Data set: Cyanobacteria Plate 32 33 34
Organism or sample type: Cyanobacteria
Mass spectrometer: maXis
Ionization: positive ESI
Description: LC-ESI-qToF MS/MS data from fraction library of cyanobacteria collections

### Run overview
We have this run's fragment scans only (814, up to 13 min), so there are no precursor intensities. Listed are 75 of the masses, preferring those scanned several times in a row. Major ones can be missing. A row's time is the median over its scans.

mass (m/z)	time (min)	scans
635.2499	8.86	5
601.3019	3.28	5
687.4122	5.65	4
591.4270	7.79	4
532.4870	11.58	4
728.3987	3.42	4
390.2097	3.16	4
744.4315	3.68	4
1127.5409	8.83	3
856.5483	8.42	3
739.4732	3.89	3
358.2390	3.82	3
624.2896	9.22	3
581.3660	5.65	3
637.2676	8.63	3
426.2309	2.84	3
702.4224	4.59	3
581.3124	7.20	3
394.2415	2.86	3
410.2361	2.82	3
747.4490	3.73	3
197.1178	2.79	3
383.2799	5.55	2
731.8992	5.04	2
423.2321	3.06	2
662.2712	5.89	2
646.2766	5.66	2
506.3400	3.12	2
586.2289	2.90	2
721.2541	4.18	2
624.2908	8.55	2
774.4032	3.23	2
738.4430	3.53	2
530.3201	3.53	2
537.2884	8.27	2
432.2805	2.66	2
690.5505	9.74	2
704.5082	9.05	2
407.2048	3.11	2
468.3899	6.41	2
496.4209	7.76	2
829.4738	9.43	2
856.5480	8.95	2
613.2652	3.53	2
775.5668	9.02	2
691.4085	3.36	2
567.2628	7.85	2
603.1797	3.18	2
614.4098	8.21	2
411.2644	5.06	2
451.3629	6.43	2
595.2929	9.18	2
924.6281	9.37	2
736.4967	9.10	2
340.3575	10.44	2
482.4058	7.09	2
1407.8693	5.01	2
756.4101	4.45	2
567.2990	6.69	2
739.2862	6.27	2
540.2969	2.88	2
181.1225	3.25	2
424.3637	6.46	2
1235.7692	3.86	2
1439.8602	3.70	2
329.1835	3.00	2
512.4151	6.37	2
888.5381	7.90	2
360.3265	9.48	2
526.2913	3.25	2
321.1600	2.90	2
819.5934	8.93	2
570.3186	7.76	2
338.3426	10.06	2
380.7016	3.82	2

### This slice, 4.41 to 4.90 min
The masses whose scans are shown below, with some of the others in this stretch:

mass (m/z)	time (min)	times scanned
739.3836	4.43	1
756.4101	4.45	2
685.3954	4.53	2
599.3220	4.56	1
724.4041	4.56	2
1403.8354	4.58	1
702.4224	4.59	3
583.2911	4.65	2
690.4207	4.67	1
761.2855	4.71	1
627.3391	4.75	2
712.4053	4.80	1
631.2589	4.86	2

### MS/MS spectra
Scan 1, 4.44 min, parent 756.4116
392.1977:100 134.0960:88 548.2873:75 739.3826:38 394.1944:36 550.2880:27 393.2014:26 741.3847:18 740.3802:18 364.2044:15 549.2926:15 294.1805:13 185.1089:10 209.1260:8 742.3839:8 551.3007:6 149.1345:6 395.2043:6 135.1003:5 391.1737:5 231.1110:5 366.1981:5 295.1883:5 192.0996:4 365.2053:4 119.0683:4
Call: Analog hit: Carmabin B | COc1ccc(CC(C(N)=O)N(C)C(=O)C(C)N(C)C(=O)C(C)NC(=O)C(Cc2ccccc2)N(C)C(=O)C(C)CC(C)CCCCC(C)=O)cc1 | [M+H]+ | delta +33.9610 | +Cl -H. Ion C40H59ClN5O7+, neutral C40H58ClN5O7. The link is tentative.
Fragment ions:
134.0960 = C9H12N+
185.1089 = C11H18Cl+
294.1805 = C15H24N3O3+
739.3826 = C40H56ClN4O7+ loss of NH3
741.3847 = C39H56ClN5O7+•

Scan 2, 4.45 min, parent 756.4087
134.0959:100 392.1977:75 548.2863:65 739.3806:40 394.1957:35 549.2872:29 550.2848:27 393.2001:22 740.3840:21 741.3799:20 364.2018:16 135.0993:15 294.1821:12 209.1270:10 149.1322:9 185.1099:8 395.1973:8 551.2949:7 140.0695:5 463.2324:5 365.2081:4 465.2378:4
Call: Level 3: related to the [M+H]+ ion of Carmabin B, COc1ccc(CC(C(N)=O)N(C)C(=O)C(C)N(C)C(=O)C(C)NC(=O)C(Cc2ccccc2)N(C)C(=O)C(C)CC(C)CCCCC(C)=O)cc1, with +Cl -H (+33.9610 Da). So [M+H]+ of C40H58ClN5O7. Probably a chlorinated form; the site is not known. The formula is firmer than the structure.
Fragment ions:
134.0959 = C9H12N+
185.1099 = C11H18Cl+
739.3806 = C40H56ClN4O7+ loss of NH3

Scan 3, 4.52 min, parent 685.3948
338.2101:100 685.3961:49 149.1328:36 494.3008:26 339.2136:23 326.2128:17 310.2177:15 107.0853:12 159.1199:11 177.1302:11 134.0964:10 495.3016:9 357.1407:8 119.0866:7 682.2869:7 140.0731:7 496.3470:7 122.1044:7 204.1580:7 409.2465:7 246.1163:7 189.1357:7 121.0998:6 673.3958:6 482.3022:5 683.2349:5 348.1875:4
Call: Tentative composition C40H53N4O6+. This ion alone may not settle the call.
Fragment ions:
107.0853 = C8H11+
119.0866 = C9H11+
134.0964 = C9H12N+
149.1328 = C11H17+
310.2177 = C21H28NO+
326.2128 = C21H28NO2+
338.2101 = C22H28NO2+
357.1407 = C26H17N2+
494.3008 = C29H40N3O4+
685.3961 = C40H53N4O6+ precursor

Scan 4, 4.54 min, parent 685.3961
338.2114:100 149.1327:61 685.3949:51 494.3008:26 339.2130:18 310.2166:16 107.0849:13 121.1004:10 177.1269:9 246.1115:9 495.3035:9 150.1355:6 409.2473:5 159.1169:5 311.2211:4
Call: Ion formula C40H53N4O6+; adduct and structure open. This ion alone may not settle the call.
Fragment ions:
107.0849 = C8H11+
121.1004 = C9H13+
149.1327 = C11H17+
159.1169 = C12H15+
177.1269 = C12H17O+
246.1115 = C14H16NO3+
310.2166 = C21H28NO+
338.2114 = C22H28NO2+
409.2473 = C25H33N2O3+
494.3008 = C29H40N3O4+
685.3949 = C40H53N4O6+ precursor

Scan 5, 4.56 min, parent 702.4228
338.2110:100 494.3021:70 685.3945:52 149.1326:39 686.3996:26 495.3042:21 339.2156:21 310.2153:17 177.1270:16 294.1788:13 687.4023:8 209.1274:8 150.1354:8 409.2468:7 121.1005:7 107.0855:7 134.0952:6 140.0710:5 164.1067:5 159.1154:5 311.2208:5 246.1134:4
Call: Ion C40H56N5O6+, likely [M+H]+ of C40H55N5O6; structure open.
Fragment ions:
107.0855 = C8H11+
121.1005 = C9H13+
140.0710 = C7H10NO2+
149.1326 = C11H17+
164.1067 = C10H14NO+
177.1270 = C12H17O+
209.1274 = C11H17N2O2+
246.1134 = C14H16NO3+
310.2153 = C21H28NO+
338.2110 = C22H28NO2+
685.3945 = C40H53N4O6+ loss of NH3
686.3996 = C40H54N4O6+•

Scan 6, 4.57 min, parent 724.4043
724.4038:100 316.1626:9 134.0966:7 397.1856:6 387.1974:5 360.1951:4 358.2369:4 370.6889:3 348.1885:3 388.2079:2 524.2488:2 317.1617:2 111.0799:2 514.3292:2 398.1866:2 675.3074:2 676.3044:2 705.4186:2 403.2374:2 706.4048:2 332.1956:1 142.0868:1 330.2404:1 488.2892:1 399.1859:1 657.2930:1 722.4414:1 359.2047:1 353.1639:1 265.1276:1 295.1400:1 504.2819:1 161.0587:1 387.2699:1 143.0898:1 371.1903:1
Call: Comes out with scan 5, and the two masses fit one molecule, C40H55N5O6, as [M+H]+ there and [M+Na]+ here. That would make the ion C40H55N5NaO6+.
Fragment ions:
111.0799 = C7H11O+
134.0966 = C9H12N+
142.0868 = C7H12NO2+
161.0587 = C10H9O2+
359.2047 = C17H28N4NaO3+
399.1859 = C18H26N5NaO4+•
724.4038 = C40H55N5NaO6+ precursor

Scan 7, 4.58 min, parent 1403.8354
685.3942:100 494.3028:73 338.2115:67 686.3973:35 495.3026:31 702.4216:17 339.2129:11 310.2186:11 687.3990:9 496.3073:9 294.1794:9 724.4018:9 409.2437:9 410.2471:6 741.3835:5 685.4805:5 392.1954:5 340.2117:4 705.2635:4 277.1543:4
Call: Elutes with scan 5, and the two masses fit one molecule, C40H55N5O6, as [M+H]+ there and [2M+H]+ here. That would make the ion C80H111N10O12+.
Fragment ions:
277.1543 = C15H21N2O3+
310.2186 = C10H28N7O4+
338.2115 = C22H28NO2+

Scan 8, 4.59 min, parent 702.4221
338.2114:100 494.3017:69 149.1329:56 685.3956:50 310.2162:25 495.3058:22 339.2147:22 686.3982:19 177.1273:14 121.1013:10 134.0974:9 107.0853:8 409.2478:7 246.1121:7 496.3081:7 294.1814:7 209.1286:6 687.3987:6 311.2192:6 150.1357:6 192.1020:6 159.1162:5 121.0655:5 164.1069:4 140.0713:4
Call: Ion C40H56N5O6+, likely [M+H]+ of C40H55N5O6; structure open. Likely class: Carboxylic acids and derivatives.
Fragment ions:
107.0853 = C8H11+
121.0655 = C8H9O+
121.1013 = C9H13+
134.0974 = C9H12N+
140.0713 = C7H10NO2+
149.1329 = C11H17+
159.1162 = C12H15+
164.1069 = C10H14NO+
177.1273 = C12H17O+
192.1020 = C11H14NO2+
209.1286 = C11H17N2O2+
246.1121 = C14H16NO3+
294.1814 = C15H24N3O3+
310.2162 = C21H28NO+
338.2114 = C22H28NO2+
409.2478 = C25H33N2O3+
685.3956 = C40H53N4O6+ loss of NH3

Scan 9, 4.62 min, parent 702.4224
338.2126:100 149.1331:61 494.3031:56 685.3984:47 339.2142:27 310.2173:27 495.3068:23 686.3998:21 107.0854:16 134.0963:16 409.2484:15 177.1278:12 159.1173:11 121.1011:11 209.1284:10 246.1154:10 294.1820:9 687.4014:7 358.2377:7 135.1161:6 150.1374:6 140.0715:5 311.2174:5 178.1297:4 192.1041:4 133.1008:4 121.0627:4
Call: Ion C40H56N5O6+, likely [M+H]+ of C40H55N5O6; structure open.
Fragment ions:
107.0854 = C8H11+
121.1011 = C9H13+
133.1008 = C10H13+
134.0963 = C9H12N+
135.1161 = C10H15+
140.0715 = C7H10NO2+
149.1331 = C11H17+
159.1173 = C12H15+
177.1278 = C12H17O+
209.1284 = C11H17N2O2+
294.1820 = C15H24N3O3+
310.2173 = C21H28NO+
311.2174 = C13H31N2O6+
338.2126 = C22H28NO2+
358.2377 = C22H32NO3+
409.2484 = C25H33N2O3+
685.3984 = C40H53N4O6+ loss of NH3

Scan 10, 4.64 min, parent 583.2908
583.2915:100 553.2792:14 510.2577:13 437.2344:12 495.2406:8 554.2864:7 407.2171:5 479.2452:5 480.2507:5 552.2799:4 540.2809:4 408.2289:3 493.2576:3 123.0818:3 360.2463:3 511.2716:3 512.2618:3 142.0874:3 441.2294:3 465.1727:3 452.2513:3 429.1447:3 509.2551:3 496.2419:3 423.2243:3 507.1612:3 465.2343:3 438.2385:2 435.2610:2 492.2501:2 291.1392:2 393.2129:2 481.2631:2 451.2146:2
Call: Precursor loses CH2O to 553.2792, C6H10O4 to 437.2344.

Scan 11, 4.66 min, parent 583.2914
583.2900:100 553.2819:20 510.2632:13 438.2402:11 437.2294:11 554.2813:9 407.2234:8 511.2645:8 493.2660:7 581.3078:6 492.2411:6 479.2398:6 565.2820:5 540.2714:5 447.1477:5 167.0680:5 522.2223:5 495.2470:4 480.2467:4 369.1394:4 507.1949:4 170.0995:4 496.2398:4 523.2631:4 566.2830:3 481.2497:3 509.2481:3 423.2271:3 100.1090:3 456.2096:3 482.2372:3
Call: Precursor loses H2O to 565.2820, CH2O to 553.2819.

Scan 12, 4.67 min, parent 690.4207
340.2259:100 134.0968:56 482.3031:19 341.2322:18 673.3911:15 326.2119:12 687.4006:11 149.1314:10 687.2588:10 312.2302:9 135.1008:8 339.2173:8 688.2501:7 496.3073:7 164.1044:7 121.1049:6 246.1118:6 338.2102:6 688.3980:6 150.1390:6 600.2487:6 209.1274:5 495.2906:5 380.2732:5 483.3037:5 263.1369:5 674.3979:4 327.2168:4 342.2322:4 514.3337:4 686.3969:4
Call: Tentative composition C39H56N5O6+. Likely class: Carboxylic acids and derivatives.
Fragment ions:
134.0968 = C9H12N+
149.1314 = C11H17+
209.1274 = C11H17N2O2+
246.1118 = C14H16NO3+
326.2119 = C21H28NO2+
338.2102 = C22H28NO2+
340.2259 = C22H30NO2+
380.2732 = C17H38N3O6+
495.2906 = C34H39O3+
673.3911 = C39H53N4O6+ loss of NH3

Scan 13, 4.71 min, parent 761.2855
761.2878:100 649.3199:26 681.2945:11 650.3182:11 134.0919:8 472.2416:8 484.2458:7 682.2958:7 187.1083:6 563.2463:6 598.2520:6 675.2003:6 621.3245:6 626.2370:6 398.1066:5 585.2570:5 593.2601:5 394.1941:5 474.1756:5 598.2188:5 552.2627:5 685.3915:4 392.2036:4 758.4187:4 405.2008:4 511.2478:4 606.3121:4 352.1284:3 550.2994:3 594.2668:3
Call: Tentative composition C34H50N4NaO10S2+. This ion alone may not settle the call.
Fragment ions:
134.0919 = C4H12N3O2+
675.2003 = C30H40N2NaO10S2+ loss of C4H10N2
761.2878 = C34H50N4NaO10S2+ precursor

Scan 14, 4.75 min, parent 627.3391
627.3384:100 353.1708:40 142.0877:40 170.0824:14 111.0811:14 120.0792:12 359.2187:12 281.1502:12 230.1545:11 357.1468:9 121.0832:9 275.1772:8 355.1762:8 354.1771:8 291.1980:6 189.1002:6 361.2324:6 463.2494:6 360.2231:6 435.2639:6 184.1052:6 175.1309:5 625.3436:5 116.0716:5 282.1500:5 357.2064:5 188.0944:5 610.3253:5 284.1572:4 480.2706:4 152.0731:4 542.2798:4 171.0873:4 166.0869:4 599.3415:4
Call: Ion C33H47N4O8+, likely [M+H]+ of C33H46N4O8; structure open.
Fragment ions:
111.0811 = C7H11O+
116.0716 = C5H10NO2+
166.0869 = C9H12NO2+
188.0944 = C11H12N2O+•
230.1545 = C15H20NO+
281.1502 = C14H21N2O4+
282.1500 = C18H20NO2+
291.1980 = C21H25N+•
353.1708 = C17H25N2O6+
359.2187 = C17H31N2O6+
361.2324 = C17H33N2O6+
435.2639 = C27H35N2O3+
480.2706 = C24H38N3O7+
599.3415 = C32H47N4O7+ loss of CO
627.3384 = C33H47N4O8+ precursor

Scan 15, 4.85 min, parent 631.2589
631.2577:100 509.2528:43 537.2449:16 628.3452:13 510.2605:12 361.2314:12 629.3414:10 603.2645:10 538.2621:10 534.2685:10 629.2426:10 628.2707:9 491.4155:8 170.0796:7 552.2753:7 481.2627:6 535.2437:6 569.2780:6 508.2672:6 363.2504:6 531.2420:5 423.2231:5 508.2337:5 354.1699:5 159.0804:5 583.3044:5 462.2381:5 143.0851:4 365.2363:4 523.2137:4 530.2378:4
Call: Precursor loses CO to 603.2645. Small ions: 143.0851 C11H11+.

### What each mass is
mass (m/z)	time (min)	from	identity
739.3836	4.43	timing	probably [M+H-NH3]+ of the molecule that gives 756.4101 (C40H58ClN5O7)
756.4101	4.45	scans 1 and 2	probably C40H58ClN5O7 [M+H]+
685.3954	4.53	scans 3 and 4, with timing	probably [M+H-NH3]+ of the molecule that gives 702.4224 (C40H55N5O6)
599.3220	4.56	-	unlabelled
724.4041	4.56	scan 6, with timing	probably [M+Na]+ of the molecule that gives 702.4224 (C40H55N5O6)
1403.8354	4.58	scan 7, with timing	probably [2M+H]+ of the molecule that gives 702.4224 (C40H55N5O6)
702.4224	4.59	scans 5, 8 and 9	probably C40H55N5O6 [M+H]+
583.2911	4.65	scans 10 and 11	unlabelled
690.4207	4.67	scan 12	tentatively C39H56N5O6+
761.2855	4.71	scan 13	tentatively C34H50N4NaO10S2+
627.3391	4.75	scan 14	probably C33H46N4O8 [M+H]+
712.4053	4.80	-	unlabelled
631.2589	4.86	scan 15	unlabelled

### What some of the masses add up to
- At 4.45 min, 2 masses probably come from one molecule, C40H58ClN5O7: 756.4101 [M+H]+ and 739.3836 [M+H-NH3]+.
- At 4.59 min, 4 masses probably come from one molecule, C40H55N5O6: 702.4224 [M+H]+, 724.4041 [M+Na]+, 1403.8354 [2M+H]+ and 685.3954 [M+H-NH3]+.